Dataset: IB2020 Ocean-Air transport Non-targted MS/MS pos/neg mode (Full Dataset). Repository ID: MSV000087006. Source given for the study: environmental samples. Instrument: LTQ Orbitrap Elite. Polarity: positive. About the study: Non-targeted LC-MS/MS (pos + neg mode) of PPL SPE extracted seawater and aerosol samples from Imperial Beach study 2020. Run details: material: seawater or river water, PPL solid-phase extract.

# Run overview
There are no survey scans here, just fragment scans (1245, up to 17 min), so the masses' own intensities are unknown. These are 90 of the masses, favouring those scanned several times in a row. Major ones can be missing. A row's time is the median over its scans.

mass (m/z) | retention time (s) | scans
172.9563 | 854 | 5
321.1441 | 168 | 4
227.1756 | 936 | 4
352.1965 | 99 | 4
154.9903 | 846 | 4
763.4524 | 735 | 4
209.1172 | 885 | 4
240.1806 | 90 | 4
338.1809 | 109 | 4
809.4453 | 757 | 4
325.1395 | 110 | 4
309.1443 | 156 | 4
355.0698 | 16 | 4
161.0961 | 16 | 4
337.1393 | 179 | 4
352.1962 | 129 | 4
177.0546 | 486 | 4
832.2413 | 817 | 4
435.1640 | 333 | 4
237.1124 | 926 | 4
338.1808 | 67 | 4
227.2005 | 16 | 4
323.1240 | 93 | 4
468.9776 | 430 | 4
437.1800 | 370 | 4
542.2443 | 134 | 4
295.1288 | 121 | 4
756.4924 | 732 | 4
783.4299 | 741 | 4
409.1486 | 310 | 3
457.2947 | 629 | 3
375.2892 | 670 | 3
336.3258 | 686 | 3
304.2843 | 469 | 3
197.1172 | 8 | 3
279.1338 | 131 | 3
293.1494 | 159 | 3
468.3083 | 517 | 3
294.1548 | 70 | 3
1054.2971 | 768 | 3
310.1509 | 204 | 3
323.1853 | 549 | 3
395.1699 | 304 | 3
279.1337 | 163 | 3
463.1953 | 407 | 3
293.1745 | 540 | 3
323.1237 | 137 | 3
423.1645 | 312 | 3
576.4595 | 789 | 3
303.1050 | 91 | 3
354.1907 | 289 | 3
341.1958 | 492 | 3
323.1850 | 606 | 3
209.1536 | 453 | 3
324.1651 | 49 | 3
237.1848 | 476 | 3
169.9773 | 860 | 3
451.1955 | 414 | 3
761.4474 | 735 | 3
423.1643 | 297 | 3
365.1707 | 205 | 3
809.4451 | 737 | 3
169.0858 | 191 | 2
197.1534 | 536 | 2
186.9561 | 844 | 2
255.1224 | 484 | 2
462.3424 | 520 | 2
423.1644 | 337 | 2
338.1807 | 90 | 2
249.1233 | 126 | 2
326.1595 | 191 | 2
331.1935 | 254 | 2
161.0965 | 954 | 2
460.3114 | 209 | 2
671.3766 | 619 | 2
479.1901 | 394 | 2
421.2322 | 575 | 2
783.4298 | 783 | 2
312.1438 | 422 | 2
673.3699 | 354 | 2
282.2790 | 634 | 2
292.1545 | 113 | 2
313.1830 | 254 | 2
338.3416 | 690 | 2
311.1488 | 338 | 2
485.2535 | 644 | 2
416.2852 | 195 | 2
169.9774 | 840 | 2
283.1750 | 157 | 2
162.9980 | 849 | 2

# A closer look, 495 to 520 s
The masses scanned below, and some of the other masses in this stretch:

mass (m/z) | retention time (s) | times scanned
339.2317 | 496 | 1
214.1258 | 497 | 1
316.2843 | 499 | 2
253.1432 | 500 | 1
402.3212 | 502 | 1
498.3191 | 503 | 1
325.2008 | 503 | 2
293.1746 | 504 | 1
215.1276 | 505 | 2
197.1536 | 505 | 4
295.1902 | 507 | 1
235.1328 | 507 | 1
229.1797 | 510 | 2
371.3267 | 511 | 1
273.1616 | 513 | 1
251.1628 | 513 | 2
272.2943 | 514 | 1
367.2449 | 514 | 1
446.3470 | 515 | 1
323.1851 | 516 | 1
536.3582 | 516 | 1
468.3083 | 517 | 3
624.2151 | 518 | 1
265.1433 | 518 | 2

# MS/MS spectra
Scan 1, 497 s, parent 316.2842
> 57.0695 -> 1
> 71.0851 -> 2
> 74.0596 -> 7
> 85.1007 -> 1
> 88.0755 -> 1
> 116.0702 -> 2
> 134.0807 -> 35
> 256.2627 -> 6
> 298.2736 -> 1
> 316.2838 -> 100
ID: C18H38NO3+; most likely C18H37NO3 as [M+H]+. No structure assigned. (p = 0.74).
Peaks:
71.0851 C5H11+
74.0596 C3H8NO+
85.1007 C6H13+
116.0702 C5H10NO2+
134.0807 C5H12NO3+
256.2627 C16H34NO+ (C2H4O2 lost)
316.2838 C18H38NO3+ precursor

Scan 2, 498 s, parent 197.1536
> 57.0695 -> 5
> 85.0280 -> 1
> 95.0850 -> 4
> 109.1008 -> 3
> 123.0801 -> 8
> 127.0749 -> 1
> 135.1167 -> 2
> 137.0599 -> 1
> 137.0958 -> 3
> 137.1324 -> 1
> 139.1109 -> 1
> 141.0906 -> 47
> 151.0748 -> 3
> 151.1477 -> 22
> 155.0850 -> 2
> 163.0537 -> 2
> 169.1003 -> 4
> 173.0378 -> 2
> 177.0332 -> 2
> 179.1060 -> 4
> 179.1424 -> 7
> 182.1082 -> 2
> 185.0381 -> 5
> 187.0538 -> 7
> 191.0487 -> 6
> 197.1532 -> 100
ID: C12H21O2+; most likely C12H20O2 as [M+H]+. No structure assigned. (p = 0.89).
Peaks:
57.0695 C4H9+
95.0850 C7H11+
109.1008 C8H13+ (C4H8O2 lost)
123.0801 C8H11O+ (C4H10O lost)
137.0958 C9H13O+ (C3H8O lost)
141.0906 C8H13O2+ (C4H8 lost)
151.1477 C11H19+ (CH2O2 lost)
179.1424 C12H19O+ (H2O lost)
197.1532 C12H21O2+ precursor

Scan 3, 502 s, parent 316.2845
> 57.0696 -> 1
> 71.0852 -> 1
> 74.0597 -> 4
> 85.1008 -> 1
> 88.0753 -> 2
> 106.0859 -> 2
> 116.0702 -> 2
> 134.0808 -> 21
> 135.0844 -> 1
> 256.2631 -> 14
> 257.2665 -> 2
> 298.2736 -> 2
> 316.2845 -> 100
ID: C18H38NO3+; most likely C18H37NO3 as [M+H]+. No structure assigned. (p = 0.75).
Peaks:
71.0852 C5H11+
74.0597 C3H8NO+
88.0753 C4H10NO+
106.0859 C4H12NO2+
116.0702 C5H10NO2+
134.0808 C5H12NO3+
256.2631 C16H34NO+ (C2H4O2 lost)
298.2736 C18H36NO2+ (H2O lost)
316.2845 C18H38NO3+ precursor

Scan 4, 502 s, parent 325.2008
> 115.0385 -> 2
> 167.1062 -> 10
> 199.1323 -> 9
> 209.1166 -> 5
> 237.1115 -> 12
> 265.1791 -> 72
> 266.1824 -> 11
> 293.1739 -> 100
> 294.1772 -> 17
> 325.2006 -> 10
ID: C18H29O5+; most likely C18H28O5 as [M+H]+. No structure assigned. (p = 0.90).
Peaks:
167.1062 C10H15O2+
199.1323 C11H19O3+
209.1166 C12H17O3+
237.1115 C13H17O4+ (C5H12O lost)
265.1791 C16H25O3+ (C2H4O2 lost)
293.1739 C17H25O4+ (CH4O lost)
325.2006 C18H29O5+ precursor

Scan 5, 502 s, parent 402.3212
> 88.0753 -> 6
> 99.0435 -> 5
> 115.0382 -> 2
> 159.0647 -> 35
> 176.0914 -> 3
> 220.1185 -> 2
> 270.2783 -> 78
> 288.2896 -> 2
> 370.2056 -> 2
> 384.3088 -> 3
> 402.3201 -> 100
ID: Tentative composition C22H44NO5+. (p = 0.81).
Possible structures for C22H43NO5 [M+H]+ (probability):
CCCCCCCCCCCCCN(CCO)CCOC(=O)CCCC(=O)O (in silico), p=0.10
not listed, p=0.90
Peaks:
88.0753 C4H10NO+
99.0435 C5H7O2+
159.0647 C7H11O4+
270.2783 C17H36NO+
402.3201 C22H44NO5+ precursor

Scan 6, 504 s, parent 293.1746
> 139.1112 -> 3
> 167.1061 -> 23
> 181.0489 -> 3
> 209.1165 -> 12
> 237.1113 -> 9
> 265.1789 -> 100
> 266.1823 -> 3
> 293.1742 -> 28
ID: Ion formula C17H25O4+; adduct and structure open. (p = 0.99).
Peaks:
167.1061 C10H15O2+
209.1165 C12H17O3+ (C5H8O lost)
237.1113 C13H17O4+ (C4H8 lost)
265.1789 C16H25O3+ (CO lost)
293.1742 C17H25O4+ precursor

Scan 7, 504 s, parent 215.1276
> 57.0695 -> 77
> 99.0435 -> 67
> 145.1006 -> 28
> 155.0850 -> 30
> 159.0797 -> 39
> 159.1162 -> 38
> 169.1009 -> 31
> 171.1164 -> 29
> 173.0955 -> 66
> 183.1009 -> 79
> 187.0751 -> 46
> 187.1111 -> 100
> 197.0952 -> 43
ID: Tentative composition C11H19O4+.

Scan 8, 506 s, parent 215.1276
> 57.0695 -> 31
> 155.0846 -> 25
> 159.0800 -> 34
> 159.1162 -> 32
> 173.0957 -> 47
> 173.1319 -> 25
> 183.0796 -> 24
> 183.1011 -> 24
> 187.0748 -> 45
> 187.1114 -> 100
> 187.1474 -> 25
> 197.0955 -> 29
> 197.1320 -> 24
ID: Tentative composition C11H19O4+. Another ion of the same compound would help confirm this.

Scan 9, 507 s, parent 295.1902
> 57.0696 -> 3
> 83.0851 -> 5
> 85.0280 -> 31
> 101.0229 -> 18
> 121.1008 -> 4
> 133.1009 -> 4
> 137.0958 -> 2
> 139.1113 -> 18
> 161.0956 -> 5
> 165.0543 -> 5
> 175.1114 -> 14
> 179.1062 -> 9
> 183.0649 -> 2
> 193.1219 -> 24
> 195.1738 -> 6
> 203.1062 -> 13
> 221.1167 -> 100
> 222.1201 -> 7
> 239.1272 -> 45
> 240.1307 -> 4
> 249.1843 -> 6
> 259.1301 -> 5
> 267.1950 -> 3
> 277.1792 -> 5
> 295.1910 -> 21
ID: Ion formula C17H27O4+; adduct and structure open. (p = 1.00).
Peaks:
83.0851 C6H11+
85.0280 C4H5O2+
101.0229 C4H5O3+
121.1008 C9H13+
139.1113 C9H15O+
161.0956 C11H13O+
165.0543 C9H9O3+
175.1114 C12H15O+
179.1062 C11H15O2+
193.1219 C12H17O2+
195.1738 C13H23O+
221.1167 C13H17O3+ (C4H10O lost)
239.1272 C13H19O4+ (C4H8 lost)
249.1843 C16H25O2+ (CH2O2 lost)
277.1792 C17H25O3+ (H2O lost)
295.1910 C17H27O4+ precursor

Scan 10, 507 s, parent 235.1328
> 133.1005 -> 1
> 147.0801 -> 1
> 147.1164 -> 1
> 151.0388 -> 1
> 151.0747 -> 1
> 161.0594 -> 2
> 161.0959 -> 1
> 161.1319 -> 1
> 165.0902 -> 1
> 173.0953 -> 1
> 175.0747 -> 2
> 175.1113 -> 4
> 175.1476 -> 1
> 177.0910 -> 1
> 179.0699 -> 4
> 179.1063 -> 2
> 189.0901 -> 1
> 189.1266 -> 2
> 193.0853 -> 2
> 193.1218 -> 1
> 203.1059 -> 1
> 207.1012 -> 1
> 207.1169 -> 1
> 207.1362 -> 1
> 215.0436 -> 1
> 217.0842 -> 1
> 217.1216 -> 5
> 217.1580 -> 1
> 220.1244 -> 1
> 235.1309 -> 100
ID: C14H19O3+; most likely C14H18O3 as [M+H]+. No structure assigned. This scan alone may not settle the call. (p = 0.78).
Peaks:
133.1005 C10H13+
147.0801 C10H11O+ (C4H8O2 lost)
147.1164 C11H15+ (C3H4O3 lost)
151.0388 C8H7O3+ (C6H12 lost)
151.0747 C9H11O2+ (C5H8O lost)
161.0594 C10H9O2+ (C4H10O lost)
161.0959 C11H13O+ (C3H6O2 lost)
161.1319 C12H17+ (C2H2O3 lost)
165.0902 C10H13O2+ (C4H6O lost)
173.0953 C12H13O+ (C2H6O2 lost)
175.0747 C11H11O2+ (C3H8O lost)
175.1113 C12H15O+ (C2H4O2 lost)
177.0910 C11H13O2+ (C3H6O lost)
179.0699 C10H11O3+ (C4H8 lost)
179.1063 C11H15O2+ (C3H4O lost)
189.0901 C12H13O2+ (C2H6O lost)
189.1266 C13H17O+ (CH2O2 lost)
193.0853 C11H13O3+ (C3H6 lost)
193.1218 C12H17O2+ (C2H2O lost)
203.1059 C13H15O2+ (CH4O lost)
207.1012 C12H15O3+ (C2H4 lost)
207.1362 C13H19O2+ (CO lost)
217.1216 C14H17O2+ (H2O lost)
235.1309 C14H19O3+ precursor

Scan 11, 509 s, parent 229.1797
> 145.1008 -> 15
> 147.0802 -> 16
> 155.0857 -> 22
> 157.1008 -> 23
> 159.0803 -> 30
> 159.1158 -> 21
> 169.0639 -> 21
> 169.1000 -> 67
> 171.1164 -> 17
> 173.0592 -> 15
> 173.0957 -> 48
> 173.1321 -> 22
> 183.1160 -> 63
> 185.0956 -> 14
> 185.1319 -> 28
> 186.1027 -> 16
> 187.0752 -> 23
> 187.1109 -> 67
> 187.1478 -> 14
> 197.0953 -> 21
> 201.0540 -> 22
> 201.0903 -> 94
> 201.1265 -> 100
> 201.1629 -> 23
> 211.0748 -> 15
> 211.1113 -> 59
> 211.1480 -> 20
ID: Ion formula C13H25O3+; adduct and structure open. This scan alone may not settle the call.

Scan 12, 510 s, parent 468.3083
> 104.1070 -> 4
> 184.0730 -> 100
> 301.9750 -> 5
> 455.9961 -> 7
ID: Ion formula C22H47NO7P+; adduct and structure open. (p = 1.00).
Peaks:
184.0730 C5H15NO4P+

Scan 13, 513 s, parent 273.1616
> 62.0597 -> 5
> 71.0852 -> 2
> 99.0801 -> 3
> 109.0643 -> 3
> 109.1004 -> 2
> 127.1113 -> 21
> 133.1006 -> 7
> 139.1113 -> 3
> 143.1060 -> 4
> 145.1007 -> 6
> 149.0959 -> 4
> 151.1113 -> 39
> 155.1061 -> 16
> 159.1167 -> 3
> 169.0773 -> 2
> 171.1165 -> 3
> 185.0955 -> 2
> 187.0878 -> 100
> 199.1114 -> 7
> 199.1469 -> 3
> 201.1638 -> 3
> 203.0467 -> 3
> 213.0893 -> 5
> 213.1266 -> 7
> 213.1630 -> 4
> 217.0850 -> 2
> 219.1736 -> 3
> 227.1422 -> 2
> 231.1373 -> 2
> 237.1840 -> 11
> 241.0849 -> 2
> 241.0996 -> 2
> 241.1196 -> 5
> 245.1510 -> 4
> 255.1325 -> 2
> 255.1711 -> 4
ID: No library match. No confident formula. Precursor loses HCl to 237.1840. Low-mass fragments fit 155.1061 C9H15O2+, 151.1113 C10H15O+, 145.1007 C11H13+, 133.1006 C10H13+, 127.1113 C8H15O+.

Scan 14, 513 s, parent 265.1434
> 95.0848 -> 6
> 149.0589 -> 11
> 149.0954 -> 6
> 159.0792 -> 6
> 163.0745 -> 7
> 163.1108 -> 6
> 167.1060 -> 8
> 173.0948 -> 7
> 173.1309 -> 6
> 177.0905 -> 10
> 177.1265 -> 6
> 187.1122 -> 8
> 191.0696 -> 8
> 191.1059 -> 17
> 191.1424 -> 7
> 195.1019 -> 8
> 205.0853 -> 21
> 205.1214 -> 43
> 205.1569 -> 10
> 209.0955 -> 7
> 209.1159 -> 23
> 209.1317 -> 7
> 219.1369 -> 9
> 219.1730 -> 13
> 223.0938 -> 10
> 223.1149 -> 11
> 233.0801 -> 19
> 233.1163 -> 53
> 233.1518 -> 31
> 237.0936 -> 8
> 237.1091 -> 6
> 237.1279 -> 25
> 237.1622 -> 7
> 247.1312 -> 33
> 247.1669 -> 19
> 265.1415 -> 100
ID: Ion formula C15H21O4+; adduct and structure open. (p = 0.99).
Peaks:
95.0848 C7H11+
149.0589 C9H9O2+
149.0954 C10H13O+
159.0792 C11H11O+
163.0745 C10H11O2+
163.1108 C11H15O+
167.1060 C10H15O2+ (C5H6O2 lost)
173.0948 C12H13O+ (C3H8O3 lost)
173.1309 C13H17+ (C2H4O4 lost)
177.0905 C11H13O2+ (C4H8O2 lost)
177.1265 C12H17O+ (C3H4O3 lost)
191.0696 C11H11O3+ (C4H10O lost)
191.1059 C12H15O2+ (C3H6O2 lost)
191.1424 C13H19O+ (C2H2O3 lost)
205.0853 C12H13O3+ (C3H8O lost)
205.1214 C13H17O2+ (C2H4O2 lost)
209.1159 C12H17O3+ (C3H4O lost)
219.1369 C14H19O2+ (CH2O2 lost)
233.1163 C14H17O3+ (CH4O lost)
247.1312 C15H19O3+ (H2O lost)
265.1415 C15H21O4+ precursor

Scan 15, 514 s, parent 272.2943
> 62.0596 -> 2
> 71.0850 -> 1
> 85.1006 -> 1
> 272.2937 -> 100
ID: C17H38NO+; most likely C17H37NO as [M+H]+. No structure assigned. (p = 0.90).
Peaks:
62.0596 C2H8NO+
71.0850 C5H11+
85.1006 C6H13+
272.2937 C17H38NO+ precursor

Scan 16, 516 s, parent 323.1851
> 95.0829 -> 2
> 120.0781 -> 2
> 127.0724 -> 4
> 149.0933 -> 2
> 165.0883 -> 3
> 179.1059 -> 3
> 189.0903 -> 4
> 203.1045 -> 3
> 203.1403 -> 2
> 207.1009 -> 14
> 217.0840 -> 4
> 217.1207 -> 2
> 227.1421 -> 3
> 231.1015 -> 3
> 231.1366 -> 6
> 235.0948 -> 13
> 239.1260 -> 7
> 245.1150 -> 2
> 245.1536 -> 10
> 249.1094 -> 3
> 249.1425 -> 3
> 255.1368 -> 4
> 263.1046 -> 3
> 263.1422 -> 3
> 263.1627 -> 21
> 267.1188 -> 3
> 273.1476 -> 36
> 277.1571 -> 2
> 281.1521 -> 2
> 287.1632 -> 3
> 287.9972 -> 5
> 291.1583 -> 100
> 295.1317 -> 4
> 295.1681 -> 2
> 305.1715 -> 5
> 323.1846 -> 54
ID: C18H27O5+; most likely C18H26O5 as [M+H]+. No structure assigned. (p = 0.92).
Peaks:
189.0903 C12H13O2+
207.1009 C12H15O3+
231.1366 C15H19O2+ (C3H8O3 lost)
235.0948 C13H15O4+ (C5H12O lost)
239.1260 C13H19O4+ (C5H8O lost)
263.1627 C16H23O3+ (C2H4O2 lost)
273.1476 C17H21O3+
291.1583 C17H23O4+ (CH4O lost)
323.1846 C18H27O5+ precursor

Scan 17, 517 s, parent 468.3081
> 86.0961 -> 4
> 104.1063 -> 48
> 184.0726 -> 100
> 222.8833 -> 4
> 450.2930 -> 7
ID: Fragments are those of a lysophosphatidylcholine. Mass fits LPC 14:0, C22H46NO7P, as [M+H]+.
Peaks:
104.1063 C5H14NO+
184.0726 C5H15NO4P+

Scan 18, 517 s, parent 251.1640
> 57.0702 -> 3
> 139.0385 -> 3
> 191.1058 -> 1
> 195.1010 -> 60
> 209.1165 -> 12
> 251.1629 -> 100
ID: [M+H]+ of C15H22O3; best candidate, uncertain: 3,5-Di-Tert-Butyl-4-Hydroxybenzoic Acid, CC(C)(C)c1cc(C(=O)O)cc(C(C)(C)C)c1O. (p = 0.56). Likely class: Benzene and substituted derivatives.
Possible structures for C15H22O3 [M+H]+ (probability):
3,5-Di-Tert-Butyl-4-Hydroxybenzoic Acid, CC(C)(C)c1cc(C(=O)O)cc(C(C)(C)C)c1O, p=0.56
not listed, p=0.44
Peaks:
57.0702 C4H9+
139.0385 C7H7O3+
195.1010 C11H15O3+ (C4H8 lost)
209.1165 C12H17O3+ (C3H6 lost)
251.1629 C15H23O3+ precursor

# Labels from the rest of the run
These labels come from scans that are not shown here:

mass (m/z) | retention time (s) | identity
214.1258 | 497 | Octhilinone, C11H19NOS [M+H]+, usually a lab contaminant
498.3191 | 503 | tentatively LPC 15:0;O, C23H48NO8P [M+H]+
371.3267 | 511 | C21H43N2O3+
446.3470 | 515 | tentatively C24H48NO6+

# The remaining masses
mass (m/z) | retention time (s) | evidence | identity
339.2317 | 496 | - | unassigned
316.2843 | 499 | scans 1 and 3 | probably C18H37NO3 [M+H]+
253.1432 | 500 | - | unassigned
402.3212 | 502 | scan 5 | tentatively C22H44NO5+
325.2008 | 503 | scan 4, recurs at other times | probably C18H28O5 [M+H]+ (perhaps background, or a peak's tail)
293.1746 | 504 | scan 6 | C17H25O4+
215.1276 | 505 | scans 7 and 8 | tentatively C11H19O4+
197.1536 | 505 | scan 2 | probably C12H20O2 [M+H]+
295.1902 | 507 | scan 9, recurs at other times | C17H27O4+ (perhaps background, or a peak's tail)
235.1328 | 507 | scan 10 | probably C14H18O3 [M+H]+
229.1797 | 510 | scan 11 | probably C13H25O3+
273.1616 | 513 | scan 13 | unassigned
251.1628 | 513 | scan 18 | tentatively 3,5-Di-Tert-Butyl-4-Hydroxybenzoic Acid, C15H22O3 [M+H]+, usually a lab contaminant
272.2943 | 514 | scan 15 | probably C17H37NO [M+H]+
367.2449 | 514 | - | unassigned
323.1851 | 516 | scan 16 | probably C18H26O5 [M+H]+
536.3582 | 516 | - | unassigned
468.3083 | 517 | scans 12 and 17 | LPC 14:0, C22H46NO7P [M+H]+
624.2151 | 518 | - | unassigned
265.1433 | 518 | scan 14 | C15H21O4+